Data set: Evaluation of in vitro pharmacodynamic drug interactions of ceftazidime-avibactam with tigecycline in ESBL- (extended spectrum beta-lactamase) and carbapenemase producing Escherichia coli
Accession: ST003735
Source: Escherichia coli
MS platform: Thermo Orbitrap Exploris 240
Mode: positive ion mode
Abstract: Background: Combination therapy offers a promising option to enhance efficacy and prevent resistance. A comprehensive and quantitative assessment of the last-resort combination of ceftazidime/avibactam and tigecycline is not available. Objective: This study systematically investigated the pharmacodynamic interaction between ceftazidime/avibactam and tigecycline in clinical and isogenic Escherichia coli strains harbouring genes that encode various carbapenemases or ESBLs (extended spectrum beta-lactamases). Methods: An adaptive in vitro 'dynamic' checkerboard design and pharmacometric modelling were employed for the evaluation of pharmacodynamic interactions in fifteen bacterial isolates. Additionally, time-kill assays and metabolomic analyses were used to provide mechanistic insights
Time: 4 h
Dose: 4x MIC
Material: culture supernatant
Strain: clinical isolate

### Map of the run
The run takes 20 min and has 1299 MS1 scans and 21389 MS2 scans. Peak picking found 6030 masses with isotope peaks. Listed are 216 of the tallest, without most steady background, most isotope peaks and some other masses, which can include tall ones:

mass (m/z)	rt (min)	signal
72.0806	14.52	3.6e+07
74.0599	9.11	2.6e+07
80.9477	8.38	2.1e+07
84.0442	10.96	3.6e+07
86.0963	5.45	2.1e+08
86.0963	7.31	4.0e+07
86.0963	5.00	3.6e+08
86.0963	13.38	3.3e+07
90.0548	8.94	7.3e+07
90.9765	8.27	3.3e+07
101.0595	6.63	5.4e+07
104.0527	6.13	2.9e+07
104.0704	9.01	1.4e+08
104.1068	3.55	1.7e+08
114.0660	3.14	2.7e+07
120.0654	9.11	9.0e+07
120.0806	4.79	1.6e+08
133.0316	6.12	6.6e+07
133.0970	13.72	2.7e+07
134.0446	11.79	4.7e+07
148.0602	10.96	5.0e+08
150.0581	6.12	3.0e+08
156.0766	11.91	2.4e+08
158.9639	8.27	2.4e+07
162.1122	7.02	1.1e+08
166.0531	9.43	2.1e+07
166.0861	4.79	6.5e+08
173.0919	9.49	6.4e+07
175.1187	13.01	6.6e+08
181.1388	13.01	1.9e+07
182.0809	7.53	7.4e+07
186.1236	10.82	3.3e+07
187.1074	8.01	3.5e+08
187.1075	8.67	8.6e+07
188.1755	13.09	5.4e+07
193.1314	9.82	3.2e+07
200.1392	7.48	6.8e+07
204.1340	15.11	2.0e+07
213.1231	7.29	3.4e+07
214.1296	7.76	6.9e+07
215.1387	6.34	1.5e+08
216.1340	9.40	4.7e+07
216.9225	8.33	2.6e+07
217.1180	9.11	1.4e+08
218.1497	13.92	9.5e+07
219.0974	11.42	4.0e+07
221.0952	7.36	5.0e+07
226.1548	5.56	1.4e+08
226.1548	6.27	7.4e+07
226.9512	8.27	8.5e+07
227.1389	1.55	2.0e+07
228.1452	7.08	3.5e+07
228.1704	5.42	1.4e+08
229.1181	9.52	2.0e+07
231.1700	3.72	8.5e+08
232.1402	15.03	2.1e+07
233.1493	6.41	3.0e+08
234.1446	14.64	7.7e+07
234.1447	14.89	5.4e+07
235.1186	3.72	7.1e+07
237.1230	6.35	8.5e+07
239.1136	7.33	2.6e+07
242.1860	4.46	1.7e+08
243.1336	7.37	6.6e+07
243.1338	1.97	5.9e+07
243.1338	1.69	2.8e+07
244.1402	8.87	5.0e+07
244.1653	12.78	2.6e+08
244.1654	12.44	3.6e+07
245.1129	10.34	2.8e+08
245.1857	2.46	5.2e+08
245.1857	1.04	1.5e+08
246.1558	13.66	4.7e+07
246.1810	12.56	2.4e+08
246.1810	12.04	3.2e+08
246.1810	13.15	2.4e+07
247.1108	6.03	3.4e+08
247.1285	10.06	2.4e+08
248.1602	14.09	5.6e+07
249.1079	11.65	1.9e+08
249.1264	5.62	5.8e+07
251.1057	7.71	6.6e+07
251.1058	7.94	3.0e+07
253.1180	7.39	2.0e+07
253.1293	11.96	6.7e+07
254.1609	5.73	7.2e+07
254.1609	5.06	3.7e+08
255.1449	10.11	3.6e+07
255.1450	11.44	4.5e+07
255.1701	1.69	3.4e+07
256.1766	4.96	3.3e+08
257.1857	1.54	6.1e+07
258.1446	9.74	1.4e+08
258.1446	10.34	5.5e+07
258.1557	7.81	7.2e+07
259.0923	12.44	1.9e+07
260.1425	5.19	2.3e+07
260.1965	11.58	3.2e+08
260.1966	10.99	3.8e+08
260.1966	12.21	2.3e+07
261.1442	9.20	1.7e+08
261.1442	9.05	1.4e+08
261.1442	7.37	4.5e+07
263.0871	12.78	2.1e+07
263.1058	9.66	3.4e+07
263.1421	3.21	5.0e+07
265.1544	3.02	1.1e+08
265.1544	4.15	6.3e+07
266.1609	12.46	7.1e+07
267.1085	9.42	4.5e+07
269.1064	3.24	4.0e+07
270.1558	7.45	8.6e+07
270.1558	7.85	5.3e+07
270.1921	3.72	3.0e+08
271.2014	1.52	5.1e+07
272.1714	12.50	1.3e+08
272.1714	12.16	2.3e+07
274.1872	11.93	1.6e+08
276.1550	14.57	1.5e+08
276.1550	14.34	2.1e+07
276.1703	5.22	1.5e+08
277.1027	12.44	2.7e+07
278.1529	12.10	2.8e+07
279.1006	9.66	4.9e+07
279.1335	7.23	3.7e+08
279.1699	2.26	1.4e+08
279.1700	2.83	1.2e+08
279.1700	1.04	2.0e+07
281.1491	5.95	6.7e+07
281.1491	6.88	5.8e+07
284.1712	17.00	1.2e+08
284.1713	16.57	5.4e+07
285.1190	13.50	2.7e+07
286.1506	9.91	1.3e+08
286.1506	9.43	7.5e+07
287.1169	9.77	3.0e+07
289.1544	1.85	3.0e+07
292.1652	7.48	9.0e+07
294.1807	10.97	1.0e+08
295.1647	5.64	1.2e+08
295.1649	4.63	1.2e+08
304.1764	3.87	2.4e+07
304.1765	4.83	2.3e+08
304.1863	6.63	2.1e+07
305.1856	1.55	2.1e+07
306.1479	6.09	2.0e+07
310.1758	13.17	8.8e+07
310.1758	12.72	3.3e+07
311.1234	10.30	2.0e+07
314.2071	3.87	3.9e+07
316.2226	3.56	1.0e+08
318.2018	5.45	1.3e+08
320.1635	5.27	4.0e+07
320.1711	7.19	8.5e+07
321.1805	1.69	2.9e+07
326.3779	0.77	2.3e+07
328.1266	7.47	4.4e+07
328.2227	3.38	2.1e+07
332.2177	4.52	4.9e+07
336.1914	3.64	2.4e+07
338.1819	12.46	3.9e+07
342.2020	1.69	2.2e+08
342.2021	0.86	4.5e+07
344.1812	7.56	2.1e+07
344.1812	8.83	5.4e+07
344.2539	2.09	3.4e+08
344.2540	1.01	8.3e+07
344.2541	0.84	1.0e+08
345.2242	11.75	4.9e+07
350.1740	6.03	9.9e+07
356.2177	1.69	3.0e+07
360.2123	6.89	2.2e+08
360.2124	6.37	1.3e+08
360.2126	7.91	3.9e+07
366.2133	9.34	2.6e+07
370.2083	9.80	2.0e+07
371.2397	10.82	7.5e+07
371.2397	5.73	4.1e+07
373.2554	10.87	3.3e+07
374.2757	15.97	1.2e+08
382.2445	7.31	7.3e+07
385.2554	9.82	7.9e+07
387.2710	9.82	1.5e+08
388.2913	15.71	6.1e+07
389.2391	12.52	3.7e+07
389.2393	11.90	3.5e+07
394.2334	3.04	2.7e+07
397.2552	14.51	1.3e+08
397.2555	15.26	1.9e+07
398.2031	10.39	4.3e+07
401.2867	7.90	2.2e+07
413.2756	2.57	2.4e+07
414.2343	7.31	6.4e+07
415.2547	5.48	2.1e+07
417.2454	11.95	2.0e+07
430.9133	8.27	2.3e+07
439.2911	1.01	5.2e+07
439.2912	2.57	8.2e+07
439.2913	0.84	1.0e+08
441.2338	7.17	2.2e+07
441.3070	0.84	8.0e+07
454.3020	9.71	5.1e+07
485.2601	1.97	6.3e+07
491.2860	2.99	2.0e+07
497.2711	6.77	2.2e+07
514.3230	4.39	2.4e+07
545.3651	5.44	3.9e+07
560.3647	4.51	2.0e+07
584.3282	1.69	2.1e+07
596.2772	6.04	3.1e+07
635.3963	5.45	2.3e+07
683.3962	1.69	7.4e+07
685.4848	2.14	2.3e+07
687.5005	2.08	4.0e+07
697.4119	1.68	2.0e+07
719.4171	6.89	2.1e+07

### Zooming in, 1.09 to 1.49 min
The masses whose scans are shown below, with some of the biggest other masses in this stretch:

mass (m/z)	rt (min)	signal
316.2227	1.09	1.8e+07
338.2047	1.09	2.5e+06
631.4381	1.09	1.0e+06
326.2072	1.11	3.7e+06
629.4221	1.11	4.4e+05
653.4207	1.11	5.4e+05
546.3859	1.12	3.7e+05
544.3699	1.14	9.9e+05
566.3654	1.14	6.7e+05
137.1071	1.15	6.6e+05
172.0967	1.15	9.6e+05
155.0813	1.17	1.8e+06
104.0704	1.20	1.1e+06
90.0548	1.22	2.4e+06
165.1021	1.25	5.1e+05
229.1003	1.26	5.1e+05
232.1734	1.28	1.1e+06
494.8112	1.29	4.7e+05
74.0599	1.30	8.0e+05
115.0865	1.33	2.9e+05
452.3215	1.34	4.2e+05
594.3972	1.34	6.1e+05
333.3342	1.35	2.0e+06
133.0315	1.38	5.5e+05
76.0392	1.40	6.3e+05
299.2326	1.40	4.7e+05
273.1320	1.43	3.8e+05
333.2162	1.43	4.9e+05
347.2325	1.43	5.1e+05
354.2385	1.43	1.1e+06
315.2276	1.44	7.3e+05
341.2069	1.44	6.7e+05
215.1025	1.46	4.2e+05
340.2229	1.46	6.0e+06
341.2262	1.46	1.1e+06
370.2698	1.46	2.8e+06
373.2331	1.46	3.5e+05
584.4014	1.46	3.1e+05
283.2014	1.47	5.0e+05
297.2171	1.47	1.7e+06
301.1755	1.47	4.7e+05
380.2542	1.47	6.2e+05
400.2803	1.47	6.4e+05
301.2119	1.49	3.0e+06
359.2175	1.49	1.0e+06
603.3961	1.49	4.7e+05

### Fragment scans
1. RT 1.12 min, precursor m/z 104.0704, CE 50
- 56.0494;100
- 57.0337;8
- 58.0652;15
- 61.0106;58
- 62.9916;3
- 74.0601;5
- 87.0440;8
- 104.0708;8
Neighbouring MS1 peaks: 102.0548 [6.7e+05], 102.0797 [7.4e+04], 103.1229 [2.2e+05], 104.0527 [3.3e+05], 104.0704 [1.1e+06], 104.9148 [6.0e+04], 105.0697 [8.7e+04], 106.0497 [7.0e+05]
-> Ion C4H10NO2+, likely [M+H]+ of C4H9NO2; structure open. Confidence 0.86.
Ranked candidates for C4H9NO2 [M+H]+: (3-aminooxetan-3-yl)methanol, NC1(CO)COC1, p=0.11 | none of these, p=0.89
Peak formulas, by exact mass: 104.0708 precursor | 87.0440 C4H7O2+ (loss of NH3) | 74.0601 C3H8NO+ (loss of CH2O) | 58.0652 C3H8N+ (loss of CH2O2) | 57.0337 C3H5O+ (loss of CH5NO) | 56.0494 C3H6N+ (loss of CH4O2)

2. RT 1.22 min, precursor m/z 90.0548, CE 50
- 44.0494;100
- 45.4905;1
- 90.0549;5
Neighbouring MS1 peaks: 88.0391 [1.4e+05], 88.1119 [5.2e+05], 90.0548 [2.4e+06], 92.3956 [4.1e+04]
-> Ion C3H8NO2+, likely [M+H]+ of C3H7NO2; structure open. A better scan would help confirm this. Confidence 0.71.
Ranked candidates for C3H7NO2 [M+H]+: Alanine, CC(N)C(=O)O, p=0.28 | none of these, p=0.72
Peak formulas, by exact mass: 90.0549 precursor | 44.0494 C2H6N+ (loss of CH2O2)

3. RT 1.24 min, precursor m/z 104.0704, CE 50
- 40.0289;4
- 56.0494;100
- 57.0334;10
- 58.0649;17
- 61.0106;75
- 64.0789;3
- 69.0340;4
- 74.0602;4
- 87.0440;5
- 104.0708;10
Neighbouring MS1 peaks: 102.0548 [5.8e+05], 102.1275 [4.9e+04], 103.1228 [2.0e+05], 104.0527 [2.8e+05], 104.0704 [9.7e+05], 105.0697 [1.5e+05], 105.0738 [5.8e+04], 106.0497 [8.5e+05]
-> Ion C4H10NO2+, likely [M+H]+ of C4H9NO2; structure open. Confidence 0.86.
Ranked candidates for C4H9NO2 [M+H]+: (3-aminooxetan-3-yl)methanol, NC1(CO)COC1, p=0.11 | none of these, p=0.89
Peak formulas, by exact mass: 104.0708 precursor | 87.0440 C4H7O2+ (loss of NH3) | 74.0602 C3H8NO+ (loss of CH2O) | 58.0649 C3H8N+ (loss of CH2O2) | 57.0334 C3H5O+ (loss of CH5NO) | 56.0494 C3H6N+ (loss of CH4O2)

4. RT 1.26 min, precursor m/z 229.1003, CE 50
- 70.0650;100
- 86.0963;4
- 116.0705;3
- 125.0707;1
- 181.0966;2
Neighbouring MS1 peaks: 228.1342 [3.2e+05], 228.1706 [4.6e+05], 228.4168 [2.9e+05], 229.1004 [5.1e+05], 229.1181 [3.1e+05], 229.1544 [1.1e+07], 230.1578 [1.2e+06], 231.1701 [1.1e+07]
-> Tentative composition C10H17N2O2S+. The call may need more than this one scan. Confidence 0.84. The spectrum may be mixed.
Ranked candidates for C10H16N2O2S [M+H]+: cyclo(methionylpropyl), CSCCC1NC(=O)C2CCCN2C1=O, p=0.35 | none of these, p=0.65
Peak formulas, by exact mass: 70.0650 C4H8N+

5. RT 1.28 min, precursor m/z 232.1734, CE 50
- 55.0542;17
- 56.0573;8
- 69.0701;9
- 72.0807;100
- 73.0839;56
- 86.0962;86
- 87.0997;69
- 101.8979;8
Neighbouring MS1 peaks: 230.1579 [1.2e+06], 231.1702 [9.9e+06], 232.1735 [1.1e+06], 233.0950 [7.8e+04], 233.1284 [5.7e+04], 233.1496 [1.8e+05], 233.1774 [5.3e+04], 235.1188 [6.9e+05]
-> [M+H]+ of C11H22N2O3; a weak lead is ValylIsoleucine, CCC(C)C(NC(=O)C(N)C(C)C)C(=O)O or something close to it. Confidence 0.51. Class: Carboxylic acids and derivatives. What was isolated is the M+1 isotope of that ion.

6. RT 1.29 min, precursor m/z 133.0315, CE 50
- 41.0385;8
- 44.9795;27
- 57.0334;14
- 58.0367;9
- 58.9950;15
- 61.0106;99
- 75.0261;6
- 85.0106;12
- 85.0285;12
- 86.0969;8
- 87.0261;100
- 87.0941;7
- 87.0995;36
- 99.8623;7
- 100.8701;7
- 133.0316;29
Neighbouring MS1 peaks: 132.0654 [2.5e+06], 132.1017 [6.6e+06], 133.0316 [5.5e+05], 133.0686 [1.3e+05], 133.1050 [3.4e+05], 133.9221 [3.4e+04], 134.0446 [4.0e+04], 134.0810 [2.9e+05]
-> Ion C5H9O2S+, likely [M+H]+ of C5H8O2S; structure open. Confidence 0.72.
Ranked candidates for C5H8O2S [M+H]+: 3-methylsulfanyloxolan-2-one, CSC1CCOC1=O, p=0.19 | none of these, p=0.81
Peak formulas, by exact mass: 133.0316 precursor | 87.0261 C4H7S+ (loss of CH2O2) | 85.0285 C4H5O2+ (loss of CH4S) | 85.0106 C4H5S+ (loss of CH4O2) | 75.0261 C3H7S+ (loss of C2H2O2) | 61.0106 C2H5S+ (loss of C3H4O2) | 58.9950 C2H3S+ (loss of C3H6O2) | 57.0334 C3H5O+ (loss of C2H4OS) | 44.9795 CHS+ (loss of C4H8O2) | 41.0385 C3H5+ (loss of C2H4O2S)

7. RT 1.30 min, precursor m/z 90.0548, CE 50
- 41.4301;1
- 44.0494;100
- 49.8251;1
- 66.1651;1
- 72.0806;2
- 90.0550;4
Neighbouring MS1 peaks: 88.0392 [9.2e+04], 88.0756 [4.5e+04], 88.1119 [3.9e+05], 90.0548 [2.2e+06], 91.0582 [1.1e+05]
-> Tentatively Alanine, CC(N)C(=O)O (C3H7NO2, [M+H]+). Confidence 0.51.
Ranked candidates for C3H7NO2 [M+H]+: Alanine, CC(N)C(=O)O, p=0.51 | Sarcosine, CNCC(=O)O, p=0.13 | none of these, p=0.36
Peak formulas, by exact mass: 90.0550 precursor | 44.0494 C2H6N+ (loss of CH2O2)

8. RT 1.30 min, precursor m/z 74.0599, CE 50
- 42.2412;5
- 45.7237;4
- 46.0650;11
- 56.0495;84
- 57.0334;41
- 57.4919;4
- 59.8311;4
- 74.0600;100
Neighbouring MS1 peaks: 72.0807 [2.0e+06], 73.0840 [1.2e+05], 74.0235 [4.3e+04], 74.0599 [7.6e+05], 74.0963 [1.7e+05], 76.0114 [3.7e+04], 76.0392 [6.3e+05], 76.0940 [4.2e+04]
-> Ion C3H8NO+, likely [M+H]+ of C3H7NO; structure open. Confidence 0.89.
Ranked candidates for C3H7NO [M+H]+: Aminoacetone, CC(=O)CN, p=0.39 | Propanamide, CCC(N)=O, p=0.09 | 2-aminoprop-2-en-1-ol, C=C(N)CO, p=0.03 | none of these, p=0.49
Peak formulas, by exact mass: 74.0600 precursor | 57.0334 C3H5O+ (loss of NH3) | 56.0495 C3H6N+ (loss of H2O) | 46.0650 C2H8N+ (loss of CO)

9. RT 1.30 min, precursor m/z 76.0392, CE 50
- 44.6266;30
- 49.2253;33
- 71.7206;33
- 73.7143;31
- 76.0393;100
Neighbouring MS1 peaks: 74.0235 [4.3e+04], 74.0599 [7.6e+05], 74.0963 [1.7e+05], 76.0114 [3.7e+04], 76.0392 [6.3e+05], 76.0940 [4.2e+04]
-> Tentative composition C2H6NO2+. A better scan would help confirm this. Much of the strong signal is not assigned to this ion.

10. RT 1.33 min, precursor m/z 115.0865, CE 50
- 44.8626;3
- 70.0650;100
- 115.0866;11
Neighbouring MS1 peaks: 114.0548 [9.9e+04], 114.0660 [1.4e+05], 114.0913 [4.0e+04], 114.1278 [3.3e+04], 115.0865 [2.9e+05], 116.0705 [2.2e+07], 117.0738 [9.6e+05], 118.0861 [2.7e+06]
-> The ion is C5H11N2O+. A better scan would help confirm this. Confidence 0.98.
Ranked candidates for C5H10N2O [M+H]+: prolinamide, NC(=O)C1CCCN1, p=0.22 | 3-aminopiperidin-2-one, NC1CCCNC1=O, p=0.03 | none of these, p=0.75
Peak formulas, by exact mass: 115.0866 precursor | 70.0650 C4H8N+ (loss of CH3NO)

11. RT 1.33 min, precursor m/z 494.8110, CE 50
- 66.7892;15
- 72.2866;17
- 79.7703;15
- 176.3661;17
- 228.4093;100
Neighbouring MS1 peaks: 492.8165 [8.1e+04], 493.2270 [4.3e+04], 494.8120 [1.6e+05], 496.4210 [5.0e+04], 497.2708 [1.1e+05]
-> Reads as inorganic or metal-containing ion. A better scan would help confirm this. Confidence 0.78.

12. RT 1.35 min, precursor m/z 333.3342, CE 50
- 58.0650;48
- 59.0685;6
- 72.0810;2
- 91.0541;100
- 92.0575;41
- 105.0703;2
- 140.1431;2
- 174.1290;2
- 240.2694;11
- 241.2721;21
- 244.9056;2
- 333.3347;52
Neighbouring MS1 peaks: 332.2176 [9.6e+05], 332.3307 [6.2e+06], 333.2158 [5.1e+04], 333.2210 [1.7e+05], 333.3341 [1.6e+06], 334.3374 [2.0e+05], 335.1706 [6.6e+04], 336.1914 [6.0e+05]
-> [M]+ of C23H42N; probably Benzyl-dimethyl-tetradecylammonium, CCCCCCCCCCCCCC[N+](C)(C)Cc1ccccc1 or a near isomer. Confidence 0.89. Class: Benzene and substituted derivatives. What was isolated is the M+1 isotope of that ion.

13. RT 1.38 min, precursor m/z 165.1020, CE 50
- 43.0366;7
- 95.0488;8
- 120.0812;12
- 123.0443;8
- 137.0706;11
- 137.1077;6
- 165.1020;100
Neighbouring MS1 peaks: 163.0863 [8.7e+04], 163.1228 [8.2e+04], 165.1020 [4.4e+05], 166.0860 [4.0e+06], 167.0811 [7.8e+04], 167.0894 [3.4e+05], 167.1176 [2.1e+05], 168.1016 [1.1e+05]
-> Ion C9H13N2O+, likely [M+H]+ of C9H12N2O; structure open. Confidence 0.82.
Ranked candidates for C9H12N2O [M+H]+: NC(=O)C(N)Cc1ccccc1, p=0.14 | 3-amino-5,6,7,8-tetrahydro-1H-quinolin-2-one, Nc1cc2c([nH]c1=O)CCCC2, p=0.07 | none of these, p=0.79
Peak formulas, by exact mass: 165.1020 precursor | 137.1077 C8H13N2+ (loss of CO) | 137.0706 C7H9N2O+ (loss of C2H4) | 120.0812 C8H10N+ (loss of CH3NO) | 95.0488 C6H7O+ (loss of C3H6N2)

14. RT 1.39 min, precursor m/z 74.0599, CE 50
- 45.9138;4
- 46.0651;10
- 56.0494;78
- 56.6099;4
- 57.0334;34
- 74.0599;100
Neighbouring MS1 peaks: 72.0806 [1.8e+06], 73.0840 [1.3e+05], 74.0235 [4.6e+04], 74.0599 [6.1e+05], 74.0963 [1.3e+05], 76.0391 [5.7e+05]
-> Ion C3H8NO+, likely [M+H]+ of C3H7NO; structure open. Confidence 0.89.
Ranked candidates for C3H7NO [M+H]+: Aminoacetone, CC(=O)CN, p=0.39 | Propanamide, CCC(N)=O, p=0.09 | 2-aminoprop-2-en-1-ol, C=C(N)CO, p=0.03 | none of these, p=0.49
Peak formulas, by exact mass: 74.0599 precursor | 57.0334 C3H5O+ (loss of NH3) | 56.0494 C3H6N+ (loss of H2O) | 46.0651 C2H8N+ (loss of CO)

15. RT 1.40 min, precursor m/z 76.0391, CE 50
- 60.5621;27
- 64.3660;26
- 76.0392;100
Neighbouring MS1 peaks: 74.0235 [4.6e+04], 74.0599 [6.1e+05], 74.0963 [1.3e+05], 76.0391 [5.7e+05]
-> Tentative composition C2H6NO2+. A better scan would help confirm this.

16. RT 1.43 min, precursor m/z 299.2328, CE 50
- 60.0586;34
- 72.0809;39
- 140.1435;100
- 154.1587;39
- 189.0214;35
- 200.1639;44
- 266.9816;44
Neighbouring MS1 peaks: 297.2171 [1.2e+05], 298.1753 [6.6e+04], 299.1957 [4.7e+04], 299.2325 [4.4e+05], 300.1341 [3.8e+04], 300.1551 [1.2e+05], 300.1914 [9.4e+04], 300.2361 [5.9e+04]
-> Ion C16H31N2O3+, likely [M+H]+ of C16H30N2O3; structure open. Confidence 0.75. Class: Carboxylic acids and derivatives.
Peak formulas, by exact mass: 200.1639 C11H22NO2+ (loss of C5H9NO) | 154.1587 C10H20N+ | 140.1435 C9H18N+ | 72.0809 C4H10N+

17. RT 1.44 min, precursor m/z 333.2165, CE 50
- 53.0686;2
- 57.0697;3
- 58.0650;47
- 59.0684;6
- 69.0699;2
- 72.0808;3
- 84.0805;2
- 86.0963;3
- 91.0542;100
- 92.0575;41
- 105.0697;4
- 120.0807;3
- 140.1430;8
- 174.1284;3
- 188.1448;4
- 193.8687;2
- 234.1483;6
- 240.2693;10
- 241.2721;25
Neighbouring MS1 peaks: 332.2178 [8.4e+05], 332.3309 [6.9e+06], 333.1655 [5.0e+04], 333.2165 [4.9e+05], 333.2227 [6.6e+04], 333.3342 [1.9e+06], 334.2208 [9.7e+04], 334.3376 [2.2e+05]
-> Tentative composition C19H29N2O3+. Confidence 0.76. The spectrum may be mixed.
Peak formulas, by exact mass: 234.1483 C14H20NO2+ (loss of C5H9NO) | 140.1430 C9H18N+ | 91.0542 C7H7+ | 58.0650 C3H8N+

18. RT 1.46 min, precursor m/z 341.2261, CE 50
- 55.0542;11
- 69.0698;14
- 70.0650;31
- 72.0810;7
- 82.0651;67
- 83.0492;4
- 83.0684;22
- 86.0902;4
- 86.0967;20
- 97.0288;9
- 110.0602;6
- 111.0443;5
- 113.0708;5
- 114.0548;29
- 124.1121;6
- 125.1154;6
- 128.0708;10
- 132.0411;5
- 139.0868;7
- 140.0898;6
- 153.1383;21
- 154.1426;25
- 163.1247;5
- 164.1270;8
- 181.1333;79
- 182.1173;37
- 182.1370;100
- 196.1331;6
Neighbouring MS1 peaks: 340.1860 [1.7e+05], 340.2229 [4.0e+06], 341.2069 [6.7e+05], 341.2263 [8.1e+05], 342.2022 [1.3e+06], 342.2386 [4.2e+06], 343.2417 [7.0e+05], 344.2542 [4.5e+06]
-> Ion C17H30N3O4+, likely [M+H]+ of C17H29N3O4; structure open. What was isolated is the M+1 isotope of that ion. Confidence 0.71.

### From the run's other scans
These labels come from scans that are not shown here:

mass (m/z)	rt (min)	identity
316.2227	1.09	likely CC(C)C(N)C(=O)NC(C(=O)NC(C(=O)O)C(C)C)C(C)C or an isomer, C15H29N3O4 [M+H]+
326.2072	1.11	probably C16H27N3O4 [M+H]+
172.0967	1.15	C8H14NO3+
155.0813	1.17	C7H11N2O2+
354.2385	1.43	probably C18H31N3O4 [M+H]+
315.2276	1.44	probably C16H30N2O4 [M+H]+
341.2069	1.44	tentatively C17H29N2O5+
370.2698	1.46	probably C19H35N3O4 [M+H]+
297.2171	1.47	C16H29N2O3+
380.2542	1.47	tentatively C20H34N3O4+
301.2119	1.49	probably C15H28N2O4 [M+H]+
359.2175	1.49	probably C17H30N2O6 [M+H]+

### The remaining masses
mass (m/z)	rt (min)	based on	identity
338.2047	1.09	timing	probably [M+Na]+ of the molecule that gives 316.2227 (likely CC(C)C(N)C(=O)NC(C(=O)NC(C(=O)O)C(C)C)C(C)C or an isomer)
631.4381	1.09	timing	probably [2M+H]+ of the molecule that gives 316.2227 (likely CC(C)C(N)C(=O)NC(C(=O)NC(C(=O)O)C(C)C)C(C)C or an isomer)
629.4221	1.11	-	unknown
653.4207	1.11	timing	probably [2M+Na]+ of the molecule that gives 316.2227 (likely CC(C)C(N)C(=O)NC(C(=O)NC(C(=O)O)C(C)C)C(C)C or an isomer)
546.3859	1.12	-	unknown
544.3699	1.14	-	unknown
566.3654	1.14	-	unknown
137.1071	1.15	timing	probably an in-source fragment of the molecule that gives 165.1021 (C9H12N2O)
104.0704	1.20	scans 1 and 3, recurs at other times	probably C4H9NO2 [M+H]+ (perhaps background, or a peak's tail)
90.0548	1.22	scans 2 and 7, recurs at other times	tentatively Alanine, C3H7NO2 [M+H]+ (perhaps background, or a peak's tail)
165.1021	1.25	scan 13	probably C9H12N2O [M+H]+
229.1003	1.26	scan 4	tentatively C10H17N2O2S+ (the spectrum may be mixed)
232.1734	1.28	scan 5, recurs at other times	perhaps an isotope peak of C11H23N2O3+ (perhaps background, or a peak's tail)
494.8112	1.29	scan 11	probably an inorganic or metal-containing ion
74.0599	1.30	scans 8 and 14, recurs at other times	probably C3H7NO [M+H]+ (perhaps background, or a peak's tail)
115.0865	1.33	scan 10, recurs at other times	probably C5H11N2O+ (perhaps background, or a peak's tail)
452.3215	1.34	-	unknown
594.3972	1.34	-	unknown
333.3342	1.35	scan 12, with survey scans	probably an isotope peak of 332.3308
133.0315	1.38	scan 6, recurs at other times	probably C5H8O2S [M+H]+ (perhaps background, or a peak's tail)
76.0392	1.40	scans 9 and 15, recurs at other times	tentatively C2H6NO2+ (the spectrum may be mixed) (perhaps background, or a peak's tail)
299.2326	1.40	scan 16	probably C16H30N2O3 [M+H]+
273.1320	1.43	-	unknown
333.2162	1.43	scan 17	tentatively C19H29N2O3+ (the spectrum may be mixed)
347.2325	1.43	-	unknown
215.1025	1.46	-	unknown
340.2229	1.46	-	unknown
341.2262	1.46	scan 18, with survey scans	probably an isotope peak of 340.2229
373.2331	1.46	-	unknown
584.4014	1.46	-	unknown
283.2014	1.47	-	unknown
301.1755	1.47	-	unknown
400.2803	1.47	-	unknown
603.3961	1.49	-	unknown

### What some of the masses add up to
- At 1.09 min, 4 masses probably come from one molecule, likely CC(C)C(N)C(=O)NC(C(=O)NC(C(=O)O)C(C)C)C(C)C or an isomer (C15H29N3O4): 316.2227 [M+H]+, 338.2047 [M+Na]+, 631.4381 [2M+H]+ and 653.4207 [2M+Na]+.
- At 1.25 min, 2 masses probably come from one molecule, C9H12N2O: 165.1021 [M+H]+ and 137.1071 fragment.